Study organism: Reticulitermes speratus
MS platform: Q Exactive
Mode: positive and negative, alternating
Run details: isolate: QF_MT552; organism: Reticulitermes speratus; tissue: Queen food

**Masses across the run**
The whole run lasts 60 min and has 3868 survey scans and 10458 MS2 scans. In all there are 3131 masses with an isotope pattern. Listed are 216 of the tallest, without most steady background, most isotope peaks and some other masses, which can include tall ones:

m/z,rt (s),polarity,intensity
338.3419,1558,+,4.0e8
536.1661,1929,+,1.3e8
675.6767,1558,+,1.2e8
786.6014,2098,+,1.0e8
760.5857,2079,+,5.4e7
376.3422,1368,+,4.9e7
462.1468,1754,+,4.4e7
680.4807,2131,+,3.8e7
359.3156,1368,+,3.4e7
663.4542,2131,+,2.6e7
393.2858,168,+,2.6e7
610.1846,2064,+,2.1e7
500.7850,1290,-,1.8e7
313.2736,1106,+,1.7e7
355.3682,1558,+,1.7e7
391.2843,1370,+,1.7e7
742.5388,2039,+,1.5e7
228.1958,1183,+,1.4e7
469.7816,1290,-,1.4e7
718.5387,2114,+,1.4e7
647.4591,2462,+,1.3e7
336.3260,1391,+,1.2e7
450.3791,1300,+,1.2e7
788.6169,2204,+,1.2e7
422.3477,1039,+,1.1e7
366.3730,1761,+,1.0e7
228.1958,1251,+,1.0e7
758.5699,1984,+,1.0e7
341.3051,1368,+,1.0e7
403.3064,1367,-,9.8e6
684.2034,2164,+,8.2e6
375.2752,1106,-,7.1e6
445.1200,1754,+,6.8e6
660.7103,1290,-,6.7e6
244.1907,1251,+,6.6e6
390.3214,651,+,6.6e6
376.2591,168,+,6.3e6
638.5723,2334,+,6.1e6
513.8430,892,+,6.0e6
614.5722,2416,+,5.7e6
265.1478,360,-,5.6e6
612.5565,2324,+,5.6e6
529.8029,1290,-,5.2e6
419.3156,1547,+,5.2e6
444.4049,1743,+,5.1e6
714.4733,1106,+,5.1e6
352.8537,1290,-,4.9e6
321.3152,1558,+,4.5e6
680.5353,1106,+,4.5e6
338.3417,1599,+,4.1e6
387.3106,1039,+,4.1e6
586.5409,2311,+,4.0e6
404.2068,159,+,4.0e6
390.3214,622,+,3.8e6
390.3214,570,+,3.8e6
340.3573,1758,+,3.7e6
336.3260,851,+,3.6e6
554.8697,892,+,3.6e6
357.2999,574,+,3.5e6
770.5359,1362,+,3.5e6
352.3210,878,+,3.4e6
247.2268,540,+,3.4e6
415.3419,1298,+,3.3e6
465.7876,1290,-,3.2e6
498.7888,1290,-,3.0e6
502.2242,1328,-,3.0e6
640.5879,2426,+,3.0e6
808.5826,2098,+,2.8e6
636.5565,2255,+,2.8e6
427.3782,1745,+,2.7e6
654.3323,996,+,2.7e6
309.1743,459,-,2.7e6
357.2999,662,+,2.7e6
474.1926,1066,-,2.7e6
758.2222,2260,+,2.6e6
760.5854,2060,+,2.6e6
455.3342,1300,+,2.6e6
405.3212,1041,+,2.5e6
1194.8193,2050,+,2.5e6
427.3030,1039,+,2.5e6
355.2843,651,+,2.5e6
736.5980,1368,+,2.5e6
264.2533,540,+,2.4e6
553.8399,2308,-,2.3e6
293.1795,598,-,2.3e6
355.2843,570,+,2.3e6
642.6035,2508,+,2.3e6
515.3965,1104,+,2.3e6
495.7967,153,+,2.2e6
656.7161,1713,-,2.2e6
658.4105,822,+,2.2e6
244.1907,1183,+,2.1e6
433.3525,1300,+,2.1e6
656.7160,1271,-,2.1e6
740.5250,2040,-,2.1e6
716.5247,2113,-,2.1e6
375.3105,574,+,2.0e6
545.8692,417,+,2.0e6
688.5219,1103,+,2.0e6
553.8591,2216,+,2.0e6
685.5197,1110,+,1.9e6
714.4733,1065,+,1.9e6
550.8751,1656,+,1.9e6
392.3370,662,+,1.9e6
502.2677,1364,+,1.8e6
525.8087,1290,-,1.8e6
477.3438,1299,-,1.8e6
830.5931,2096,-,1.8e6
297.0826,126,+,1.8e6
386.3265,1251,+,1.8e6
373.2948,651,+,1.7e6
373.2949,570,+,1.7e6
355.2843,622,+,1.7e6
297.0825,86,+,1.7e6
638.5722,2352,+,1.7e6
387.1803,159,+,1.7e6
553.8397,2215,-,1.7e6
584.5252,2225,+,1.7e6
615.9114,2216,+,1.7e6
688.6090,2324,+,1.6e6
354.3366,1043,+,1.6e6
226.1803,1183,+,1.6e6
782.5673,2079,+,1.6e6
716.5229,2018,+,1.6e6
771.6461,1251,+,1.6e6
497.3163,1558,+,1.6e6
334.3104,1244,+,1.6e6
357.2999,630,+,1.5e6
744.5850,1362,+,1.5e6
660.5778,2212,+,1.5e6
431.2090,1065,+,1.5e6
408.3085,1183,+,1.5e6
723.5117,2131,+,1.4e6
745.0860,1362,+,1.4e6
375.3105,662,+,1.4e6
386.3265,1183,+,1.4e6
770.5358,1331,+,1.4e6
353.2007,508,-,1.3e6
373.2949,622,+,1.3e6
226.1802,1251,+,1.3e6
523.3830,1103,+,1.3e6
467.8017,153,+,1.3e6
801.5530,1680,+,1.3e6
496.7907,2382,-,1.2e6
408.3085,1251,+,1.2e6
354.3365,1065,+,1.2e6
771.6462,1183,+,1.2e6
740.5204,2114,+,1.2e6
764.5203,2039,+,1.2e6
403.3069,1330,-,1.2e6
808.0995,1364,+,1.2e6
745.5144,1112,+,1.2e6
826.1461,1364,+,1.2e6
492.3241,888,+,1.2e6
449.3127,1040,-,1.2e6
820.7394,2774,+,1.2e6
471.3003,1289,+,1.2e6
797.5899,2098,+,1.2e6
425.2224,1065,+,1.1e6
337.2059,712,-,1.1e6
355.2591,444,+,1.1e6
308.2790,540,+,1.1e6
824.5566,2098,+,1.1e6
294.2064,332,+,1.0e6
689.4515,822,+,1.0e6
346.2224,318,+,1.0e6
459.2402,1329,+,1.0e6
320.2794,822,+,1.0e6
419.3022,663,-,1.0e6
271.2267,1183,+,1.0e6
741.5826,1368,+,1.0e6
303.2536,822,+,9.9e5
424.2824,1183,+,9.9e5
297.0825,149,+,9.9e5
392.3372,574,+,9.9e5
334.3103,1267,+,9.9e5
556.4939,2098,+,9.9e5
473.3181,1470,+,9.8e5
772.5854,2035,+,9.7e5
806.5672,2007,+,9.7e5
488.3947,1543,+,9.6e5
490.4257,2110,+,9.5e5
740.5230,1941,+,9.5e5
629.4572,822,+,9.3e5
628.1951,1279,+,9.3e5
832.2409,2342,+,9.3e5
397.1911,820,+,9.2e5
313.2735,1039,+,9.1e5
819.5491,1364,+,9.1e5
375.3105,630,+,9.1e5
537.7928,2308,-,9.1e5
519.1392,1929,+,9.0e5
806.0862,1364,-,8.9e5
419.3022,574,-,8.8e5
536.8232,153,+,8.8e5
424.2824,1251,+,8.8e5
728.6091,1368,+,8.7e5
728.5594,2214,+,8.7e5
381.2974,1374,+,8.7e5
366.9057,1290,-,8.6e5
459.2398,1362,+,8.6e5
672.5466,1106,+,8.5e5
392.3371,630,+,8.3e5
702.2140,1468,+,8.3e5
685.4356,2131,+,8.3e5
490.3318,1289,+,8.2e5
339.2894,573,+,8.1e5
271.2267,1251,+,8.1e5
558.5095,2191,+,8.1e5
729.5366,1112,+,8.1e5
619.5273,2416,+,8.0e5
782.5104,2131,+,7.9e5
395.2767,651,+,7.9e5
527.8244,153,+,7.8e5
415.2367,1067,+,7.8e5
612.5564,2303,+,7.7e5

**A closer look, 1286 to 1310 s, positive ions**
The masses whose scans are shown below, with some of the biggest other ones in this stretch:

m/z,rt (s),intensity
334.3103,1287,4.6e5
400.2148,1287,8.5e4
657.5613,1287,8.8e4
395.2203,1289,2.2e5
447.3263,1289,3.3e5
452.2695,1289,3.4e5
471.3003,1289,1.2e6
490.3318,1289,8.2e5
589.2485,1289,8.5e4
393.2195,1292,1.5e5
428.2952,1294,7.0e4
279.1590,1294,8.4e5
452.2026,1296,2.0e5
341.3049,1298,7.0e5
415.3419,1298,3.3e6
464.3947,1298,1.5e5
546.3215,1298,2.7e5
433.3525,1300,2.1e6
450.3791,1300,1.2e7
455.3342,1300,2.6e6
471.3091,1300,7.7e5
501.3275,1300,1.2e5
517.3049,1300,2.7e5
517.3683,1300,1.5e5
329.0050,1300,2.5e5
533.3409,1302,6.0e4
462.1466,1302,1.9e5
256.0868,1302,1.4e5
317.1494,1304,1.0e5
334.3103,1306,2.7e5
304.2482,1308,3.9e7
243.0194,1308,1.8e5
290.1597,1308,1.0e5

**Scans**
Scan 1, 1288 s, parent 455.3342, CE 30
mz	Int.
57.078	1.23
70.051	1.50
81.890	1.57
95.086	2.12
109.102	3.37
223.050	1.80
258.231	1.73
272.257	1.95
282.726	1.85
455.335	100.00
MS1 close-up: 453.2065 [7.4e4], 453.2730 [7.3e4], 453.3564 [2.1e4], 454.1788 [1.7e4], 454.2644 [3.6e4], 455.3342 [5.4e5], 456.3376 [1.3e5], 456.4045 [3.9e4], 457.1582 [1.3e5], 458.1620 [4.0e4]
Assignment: Composition C24H48NaO6+; not identified further. This ion alone may not settle the call.

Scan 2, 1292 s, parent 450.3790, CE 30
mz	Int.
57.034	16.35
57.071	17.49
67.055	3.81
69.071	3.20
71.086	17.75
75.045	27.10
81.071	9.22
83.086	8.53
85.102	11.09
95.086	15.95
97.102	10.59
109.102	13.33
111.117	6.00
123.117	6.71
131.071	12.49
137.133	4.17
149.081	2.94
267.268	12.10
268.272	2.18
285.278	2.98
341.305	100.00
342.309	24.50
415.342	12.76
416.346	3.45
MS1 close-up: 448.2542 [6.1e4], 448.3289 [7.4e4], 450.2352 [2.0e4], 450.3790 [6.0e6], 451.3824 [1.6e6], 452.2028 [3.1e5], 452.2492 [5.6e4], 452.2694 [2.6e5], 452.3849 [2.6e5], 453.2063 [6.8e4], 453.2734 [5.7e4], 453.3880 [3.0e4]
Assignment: Elutes with scan 1, and the two masses fit one molecule, C24H48O6, as [M+Na]+ there and [M+NH4]+ here. Fragment formulas: 341.305 C21H41O3+, 95.086 C7H11+, 75.045 C3H7O2+, 71.086 C5H11+, 57.071 C4H9+, 57.034 C3H5O+. Tentatively 3-(2,3-Dihydroxypropoxy)-2-hydroxypropyl stearate, CCCCCCCCCCCCCCCCCC(=O)OCC(O)COCC(O)CO or a related isomer (C24H48O6, [M+NH4]+). (p = 0.52). Likely class: Glycerolipids.
Ranked candidates for C24H48O6 [M+NH4]+:
3-(2,3-Dihydroxypropoxy)-2-hydroxypropyl stearate, CCCCCCCCCCCCCCCCCC(=O)OCC(O)COCC(O)CO (44%)
CCCCCCCCCCCCCCCCCC(=O)OC(CO)COCC(O)CO (9%)
CC(C)CCCCCCCCCCCCCCC(=O)OCC(O)COCC(O)CO (5%)
[2-(2,3-dihydroxypropoxy)-3-hydroxypropyl] octadecanoate, CCCCCCCCCCCCCCCCCC(=O)OCC(CO)OCC(O)CO (3%)
other (39%)

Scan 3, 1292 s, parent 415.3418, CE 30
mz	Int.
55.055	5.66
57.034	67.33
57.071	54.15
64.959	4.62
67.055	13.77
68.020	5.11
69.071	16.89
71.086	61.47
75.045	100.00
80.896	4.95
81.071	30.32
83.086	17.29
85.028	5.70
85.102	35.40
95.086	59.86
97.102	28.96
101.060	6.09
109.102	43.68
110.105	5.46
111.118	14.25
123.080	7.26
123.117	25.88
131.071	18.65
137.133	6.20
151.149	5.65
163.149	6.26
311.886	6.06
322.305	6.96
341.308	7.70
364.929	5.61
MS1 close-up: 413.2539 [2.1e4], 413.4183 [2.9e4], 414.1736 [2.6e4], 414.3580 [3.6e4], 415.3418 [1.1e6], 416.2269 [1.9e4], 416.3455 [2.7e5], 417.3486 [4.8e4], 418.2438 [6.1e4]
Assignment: Elutes with scan 2, and the two masses fit one molecule, C24H48O6, as [M+NH4]+ there and [M+H-H2O]+ here. The ion is then C24H47O5+.
Ranked candidates for C24H48O6 [M+H-H2O]+:
3-(2,3-Dihydroxypropoxy)-2-hydroxypropyl stearate, CCCCCCCCCCCCCCCCCC(=O)OCC(O)COCC(O)CO (11%)
[2-(2,3-dihydroxypropoxy)-3-hydroxypropyl] octadecanoate, CCCCCCCCCCCCCCCCCC(=O)OCC(CO)OCC(O)CO (3%)
other (86%)

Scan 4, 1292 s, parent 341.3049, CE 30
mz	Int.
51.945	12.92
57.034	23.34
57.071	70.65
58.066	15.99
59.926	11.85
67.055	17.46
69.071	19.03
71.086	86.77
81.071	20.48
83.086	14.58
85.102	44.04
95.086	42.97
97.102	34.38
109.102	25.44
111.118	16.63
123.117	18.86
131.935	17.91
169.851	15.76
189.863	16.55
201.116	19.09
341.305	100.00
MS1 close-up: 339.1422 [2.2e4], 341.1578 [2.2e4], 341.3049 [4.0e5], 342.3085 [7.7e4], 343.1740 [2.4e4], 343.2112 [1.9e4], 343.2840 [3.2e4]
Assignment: Comes out with scan 2, which has this ion among its fragments, so it may be a piece formed before the scan. Without that clue: Peaks explained: 71.086 C5H11+, 57.071 C4H9+. Likely the lipid MG 18:0 (C21H42O4, [M+H-H2O]+). (p = 0.89)

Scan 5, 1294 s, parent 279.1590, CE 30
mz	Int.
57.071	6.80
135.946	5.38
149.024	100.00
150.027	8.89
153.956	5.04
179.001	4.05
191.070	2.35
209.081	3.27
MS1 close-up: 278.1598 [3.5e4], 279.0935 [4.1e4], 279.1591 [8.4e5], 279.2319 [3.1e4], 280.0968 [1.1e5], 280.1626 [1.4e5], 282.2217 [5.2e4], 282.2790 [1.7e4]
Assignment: Assigned product ions: 149.024 C8H5O3+, 57.071 C4H9+. Tentatively Dibutyl phthalate, CCCCOC(=O)c1ccccc1C(=O)OCCCC or a related isomer (C16H22O4, [M+H]+). (p = 0.54) Likely class: Benzene and substituted derivatives.

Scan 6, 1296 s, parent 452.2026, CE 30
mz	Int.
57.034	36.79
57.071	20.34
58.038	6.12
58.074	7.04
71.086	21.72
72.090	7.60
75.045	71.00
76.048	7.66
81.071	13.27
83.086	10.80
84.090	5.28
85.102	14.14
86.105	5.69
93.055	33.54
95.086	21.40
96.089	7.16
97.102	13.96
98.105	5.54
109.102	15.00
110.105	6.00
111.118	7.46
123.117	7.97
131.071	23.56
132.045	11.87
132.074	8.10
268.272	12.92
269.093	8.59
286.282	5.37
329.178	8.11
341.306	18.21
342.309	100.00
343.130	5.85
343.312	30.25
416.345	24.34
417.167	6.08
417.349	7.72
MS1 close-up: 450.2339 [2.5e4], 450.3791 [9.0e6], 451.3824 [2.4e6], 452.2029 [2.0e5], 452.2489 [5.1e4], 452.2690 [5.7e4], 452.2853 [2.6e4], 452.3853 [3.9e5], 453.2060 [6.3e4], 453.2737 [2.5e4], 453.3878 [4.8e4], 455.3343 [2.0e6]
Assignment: Unknown. The spectrum may be mixed.

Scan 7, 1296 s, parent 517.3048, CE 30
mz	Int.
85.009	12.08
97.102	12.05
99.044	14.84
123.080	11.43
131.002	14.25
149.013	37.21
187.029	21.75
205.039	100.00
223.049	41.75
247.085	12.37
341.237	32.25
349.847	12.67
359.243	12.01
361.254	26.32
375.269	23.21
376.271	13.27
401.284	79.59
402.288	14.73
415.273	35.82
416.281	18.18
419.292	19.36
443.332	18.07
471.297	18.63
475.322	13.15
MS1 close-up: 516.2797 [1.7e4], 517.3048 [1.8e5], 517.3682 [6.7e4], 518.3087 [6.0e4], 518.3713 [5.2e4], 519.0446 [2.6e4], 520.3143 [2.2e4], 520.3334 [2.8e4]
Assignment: No confident match or formula.

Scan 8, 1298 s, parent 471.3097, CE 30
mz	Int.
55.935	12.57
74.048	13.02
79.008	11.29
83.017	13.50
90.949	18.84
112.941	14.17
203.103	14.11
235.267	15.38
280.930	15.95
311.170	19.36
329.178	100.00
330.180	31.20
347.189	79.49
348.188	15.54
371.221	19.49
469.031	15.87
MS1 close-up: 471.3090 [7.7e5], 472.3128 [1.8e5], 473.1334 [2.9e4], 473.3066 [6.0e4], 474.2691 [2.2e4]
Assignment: Comes out with scan 2, and the two masses fit one molecule, C24H48O6, as [M+NH4]+ there and [M+K]+ here. The ion is then C24H48KO6+.

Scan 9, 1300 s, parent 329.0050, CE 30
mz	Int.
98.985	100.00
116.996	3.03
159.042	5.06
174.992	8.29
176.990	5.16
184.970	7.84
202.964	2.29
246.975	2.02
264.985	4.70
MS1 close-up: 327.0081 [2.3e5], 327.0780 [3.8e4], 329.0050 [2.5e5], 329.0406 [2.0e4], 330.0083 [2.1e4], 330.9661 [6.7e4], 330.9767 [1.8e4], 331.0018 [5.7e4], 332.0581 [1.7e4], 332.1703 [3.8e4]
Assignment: Likely inorganic or metal-containing ion. A better scan would help confirm this. (p = 0.78)

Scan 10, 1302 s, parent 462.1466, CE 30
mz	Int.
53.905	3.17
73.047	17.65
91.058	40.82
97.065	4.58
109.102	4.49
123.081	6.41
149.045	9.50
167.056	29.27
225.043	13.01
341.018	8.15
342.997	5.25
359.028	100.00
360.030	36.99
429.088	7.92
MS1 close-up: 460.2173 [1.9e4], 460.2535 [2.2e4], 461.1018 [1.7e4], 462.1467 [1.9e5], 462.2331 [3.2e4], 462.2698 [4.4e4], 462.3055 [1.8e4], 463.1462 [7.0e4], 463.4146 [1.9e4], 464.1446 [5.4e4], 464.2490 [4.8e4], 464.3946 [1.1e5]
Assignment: Likely siloxane background ion. (p = 0.95)

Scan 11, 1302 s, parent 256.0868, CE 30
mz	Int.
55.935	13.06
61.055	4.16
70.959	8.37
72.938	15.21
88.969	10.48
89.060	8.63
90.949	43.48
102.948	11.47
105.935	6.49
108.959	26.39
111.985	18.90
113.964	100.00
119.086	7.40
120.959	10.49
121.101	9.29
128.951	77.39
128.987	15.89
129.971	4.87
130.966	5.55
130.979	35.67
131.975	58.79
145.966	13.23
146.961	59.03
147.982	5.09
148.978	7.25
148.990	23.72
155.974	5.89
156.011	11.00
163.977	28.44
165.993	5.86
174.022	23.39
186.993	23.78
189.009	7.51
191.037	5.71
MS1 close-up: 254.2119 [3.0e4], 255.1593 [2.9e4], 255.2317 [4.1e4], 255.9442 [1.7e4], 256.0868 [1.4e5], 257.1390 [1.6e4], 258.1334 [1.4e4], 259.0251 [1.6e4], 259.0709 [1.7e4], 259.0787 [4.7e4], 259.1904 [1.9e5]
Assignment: Reads as iron adduct ion (FeC10H20N2O2+). (p = 0.95)

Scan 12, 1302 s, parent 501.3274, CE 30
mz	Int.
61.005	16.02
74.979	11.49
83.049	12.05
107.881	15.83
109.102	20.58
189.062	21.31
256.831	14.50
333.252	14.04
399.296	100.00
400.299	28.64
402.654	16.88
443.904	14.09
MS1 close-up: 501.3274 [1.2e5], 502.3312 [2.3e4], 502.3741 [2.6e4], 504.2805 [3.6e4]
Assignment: No annotation.

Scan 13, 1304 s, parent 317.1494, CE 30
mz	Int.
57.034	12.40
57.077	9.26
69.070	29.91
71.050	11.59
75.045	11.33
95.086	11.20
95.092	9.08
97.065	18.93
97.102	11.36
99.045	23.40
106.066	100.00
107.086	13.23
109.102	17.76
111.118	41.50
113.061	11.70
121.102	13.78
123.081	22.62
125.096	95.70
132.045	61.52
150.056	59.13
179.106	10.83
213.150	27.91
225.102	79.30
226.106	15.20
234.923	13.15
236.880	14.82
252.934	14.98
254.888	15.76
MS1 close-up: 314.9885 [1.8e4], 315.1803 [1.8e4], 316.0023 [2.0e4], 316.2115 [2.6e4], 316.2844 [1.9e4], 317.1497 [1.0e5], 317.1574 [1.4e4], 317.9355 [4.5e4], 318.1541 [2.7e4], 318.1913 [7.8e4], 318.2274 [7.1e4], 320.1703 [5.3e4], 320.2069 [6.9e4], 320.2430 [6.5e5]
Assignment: Ranked ion formulas (unconfirmed): C17H21N2O4+, score 0.72. If right, neutral C17H20N2O4, [M+H]+. Under C17H21N2O4+: assigned product ions: 225.102 C14H13N2O+, 125.096 C8H13O+, 106.066 C7H8N+.

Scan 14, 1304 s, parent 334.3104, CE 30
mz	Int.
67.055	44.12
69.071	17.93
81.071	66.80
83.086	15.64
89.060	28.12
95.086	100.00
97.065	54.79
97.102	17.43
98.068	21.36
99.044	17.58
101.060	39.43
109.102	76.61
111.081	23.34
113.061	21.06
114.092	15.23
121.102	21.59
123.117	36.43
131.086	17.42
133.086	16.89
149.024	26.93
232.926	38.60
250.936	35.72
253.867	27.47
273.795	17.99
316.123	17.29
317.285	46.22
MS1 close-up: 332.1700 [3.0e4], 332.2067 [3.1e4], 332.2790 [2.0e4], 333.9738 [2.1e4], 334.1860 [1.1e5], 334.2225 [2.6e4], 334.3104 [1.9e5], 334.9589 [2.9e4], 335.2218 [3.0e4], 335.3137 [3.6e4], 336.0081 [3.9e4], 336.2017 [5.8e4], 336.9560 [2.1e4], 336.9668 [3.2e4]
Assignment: Fragments: 109.102 C8H13+, 95.086 C7H11+, 81.071 C6H9+. Composition C22H40NO+; not identified further. (p = 0.95)

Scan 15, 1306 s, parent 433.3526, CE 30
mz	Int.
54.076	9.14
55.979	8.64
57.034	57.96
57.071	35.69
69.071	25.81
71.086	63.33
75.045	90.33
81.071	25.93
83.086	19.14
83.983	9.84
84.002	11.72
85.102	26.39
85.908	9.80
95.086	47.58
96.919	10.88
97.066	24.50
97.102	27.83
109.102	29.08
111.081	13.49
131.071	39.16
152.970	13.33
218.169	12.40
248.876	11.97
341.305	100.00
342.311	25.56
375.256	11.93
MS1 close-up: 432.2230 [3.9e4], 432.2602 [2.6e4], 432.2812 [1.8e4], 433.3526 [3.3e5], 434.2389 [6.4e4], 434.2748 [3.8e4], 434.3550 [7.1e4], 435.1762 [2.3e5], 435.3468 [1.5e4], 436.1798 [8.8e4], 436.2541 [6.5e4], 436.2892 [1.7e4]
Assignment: This mass peaks at the same time as that of scan 2, and together they fit one molecule, C24H48O6, as [M+NH4]+ there and [M+H]+ here. That would make the ion C24H49O6+.

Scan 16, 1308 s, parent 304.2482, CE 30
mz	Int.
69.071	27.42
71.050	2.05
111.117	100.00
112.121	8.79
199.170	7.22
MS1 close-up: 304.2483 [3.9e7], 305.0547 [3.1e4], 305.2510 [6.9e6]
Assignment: Fragments: 111.117 C8H15+, 69.071 C5H9+. Likely 2,2,4-Trimethyl-1,3-pentadienol diisobutyrate, CC(C)C(=O)OCC(C)(C)C(OC(=O)C(C)C)C(C)C (C16H30O4, [M+NH4]+). (p = 0.87). Likely class: Carboxylic acids and derivatives.
Ranked candidates for C16H30O4 [M+NH4]+:
2,2,4-Trimethyl-1,3-pentadienol diisobutyrate, CC(C)C(=O)OCC(C)(C)C(OC(=O)C(C)C)C(C)C (87%)
(3-butanoyloxy-2,2,4-trimethylpentyl) butanoate, CCCC(=O)OCC(C)(C)C(OC(=O)CCC)C(C)C (4%)
other (9%)

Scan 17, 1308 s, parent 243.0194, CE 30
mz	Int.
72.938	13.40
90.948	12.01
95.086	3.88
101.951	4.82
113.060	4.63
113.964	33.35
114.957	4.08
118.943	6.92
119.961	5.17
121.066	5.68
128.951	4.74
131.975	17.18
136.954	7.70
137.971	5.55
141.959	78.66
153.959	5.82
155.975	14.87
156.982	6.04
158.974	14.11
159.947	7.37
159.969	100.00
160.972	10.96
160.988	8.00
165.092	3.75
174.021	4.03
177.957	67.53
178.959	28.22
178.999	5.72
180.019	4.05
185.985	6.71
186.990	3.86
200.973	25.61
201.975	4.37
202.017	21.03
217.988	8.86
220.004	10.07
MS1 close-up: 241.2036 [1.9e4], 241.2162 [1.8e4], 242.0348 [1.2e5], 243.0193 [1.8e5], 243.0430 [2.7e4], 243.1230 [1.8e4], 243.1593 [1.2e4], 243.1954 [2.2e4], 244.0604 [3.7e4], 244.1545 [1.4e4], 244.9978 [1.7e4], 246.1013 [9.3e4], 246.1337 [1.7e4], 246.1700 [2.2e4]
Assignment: Likely inorganic or metal-containing ion. (p = 0.80)

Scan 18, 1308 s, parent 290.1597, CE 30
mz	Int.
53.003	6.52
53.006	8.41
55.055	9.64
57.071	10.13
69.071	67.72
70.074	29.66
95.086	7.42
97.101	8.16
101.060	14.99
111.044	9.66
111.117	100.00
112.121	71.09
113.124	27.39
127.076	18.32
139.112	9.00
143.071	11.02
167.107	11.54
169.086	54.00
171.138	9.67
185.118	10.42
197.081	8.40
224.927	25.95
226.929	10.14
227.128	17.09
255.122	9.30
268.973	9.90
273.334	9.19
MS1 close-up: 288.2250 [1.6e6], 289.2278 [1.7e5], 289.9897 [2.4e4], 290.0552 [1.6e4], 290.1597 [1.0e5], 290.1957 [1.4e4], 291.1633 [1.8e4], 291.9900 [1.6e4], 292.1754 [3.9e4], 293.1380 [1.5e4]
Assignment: Assigned product ions: 169.086 C9H13O3+, 111.117 C8H15+, 69.071 C5H9+. Tentative composition C13H24NO6+. (p = 0.64)

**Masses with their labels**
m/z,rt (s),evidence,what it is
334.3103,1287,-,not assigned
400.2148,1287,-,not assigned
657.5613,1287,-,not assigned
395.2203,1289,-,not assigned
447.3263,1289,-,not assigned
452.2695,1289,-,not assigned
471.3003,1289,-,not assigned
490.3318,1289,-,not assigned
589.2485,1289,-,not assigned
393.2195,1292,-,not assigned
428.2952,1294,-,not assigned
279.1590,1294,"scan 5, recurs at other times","tentatively Dibutyl phthalate or an isomer, C16H22O4 [M+H]+, usually a lab contaminant (perhaps background, or a peak's tail)"
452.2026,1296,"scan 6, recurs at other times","not assigned (perhaps background, or a peak's tail)"
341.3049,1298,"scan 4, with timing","likely MG 18:0, C21H42O4 [M+H-H2O]+, though it may just be an in-source fragment of the molecule that gives 450.3791 (C24H48O6), usually a lab contaminant"
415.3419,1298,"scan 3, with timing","probably [M+H-H2O]+ of the molecule that gives 450.3791 (C24H48O6), usually a lab contaminant"
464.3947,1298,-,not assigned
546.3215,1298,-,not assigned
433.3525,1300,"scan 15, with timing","probably [M+H]+ of the molecule that gives 450.3791 (C24H48O6), usually a lab contaminant"
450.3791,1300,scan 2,"tentatively 3-(2,3-Dihydroxypropoxy)-2-hydroxypropyl stearate or an isomer, C24H48O6 [M+NH4]+, usually a lab contaminant"
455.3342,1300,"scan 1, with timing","probably [M+Na]+ of the molecule that gives 450.3791 (C24H48O6), usually a lab contaminant"
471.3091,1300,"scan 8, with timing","probably [M+K]+ of the molecule that gives 450.3791 (C24H48O6), usually a lab contaminant"
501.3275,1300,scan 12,not assigned
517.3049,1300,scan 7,not assigned
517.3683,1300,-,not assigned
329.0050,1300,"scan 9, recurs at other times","probably an inorganic or metal-containing ion (perhaps background, or a peak's tail)"
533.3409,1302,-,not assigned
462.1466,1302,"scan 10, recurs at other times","probably a siloxane background ion (perhaps background, or a peak's tail)"
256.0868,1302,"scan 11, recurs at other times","probably an iron adduct ion (perhaps background, or a peak's tail)"
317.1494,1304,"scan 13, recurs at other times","not assigned (perhaps background, or a peak's tail)"
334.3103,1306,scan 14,C22H40NO+
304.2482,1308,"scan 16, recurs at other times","likely 2,2,4-Trimethyl-1,3-pentadienol diisobutyrate, C16H30O4 [M+NH4]+, usually a lab contaminant (perhaps background, or a peak's tail)"
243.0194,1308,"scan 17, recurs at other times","probably an inorganic or metal-containing ion (perhaps background, or a peak's tail)"
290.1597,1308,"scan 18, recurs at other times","tentatively C13H24NO6+ (perhaps background, or a peak's tail)"

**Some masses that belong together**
- At 1300 s, 5 masses probably come from one molecule, tentatively 3-(2,3-Dihydroxypropoxy)-2-hydroxypropyl stearate or an isomer (C24H48O6), usually a lab contaminant: 450.3791 [M+NH4]+, 433.3525 [M+H]+, 455.3342 [M+Na]+, 471.3091 [M+K]+ and 415.3419 [M+H-H2O]+.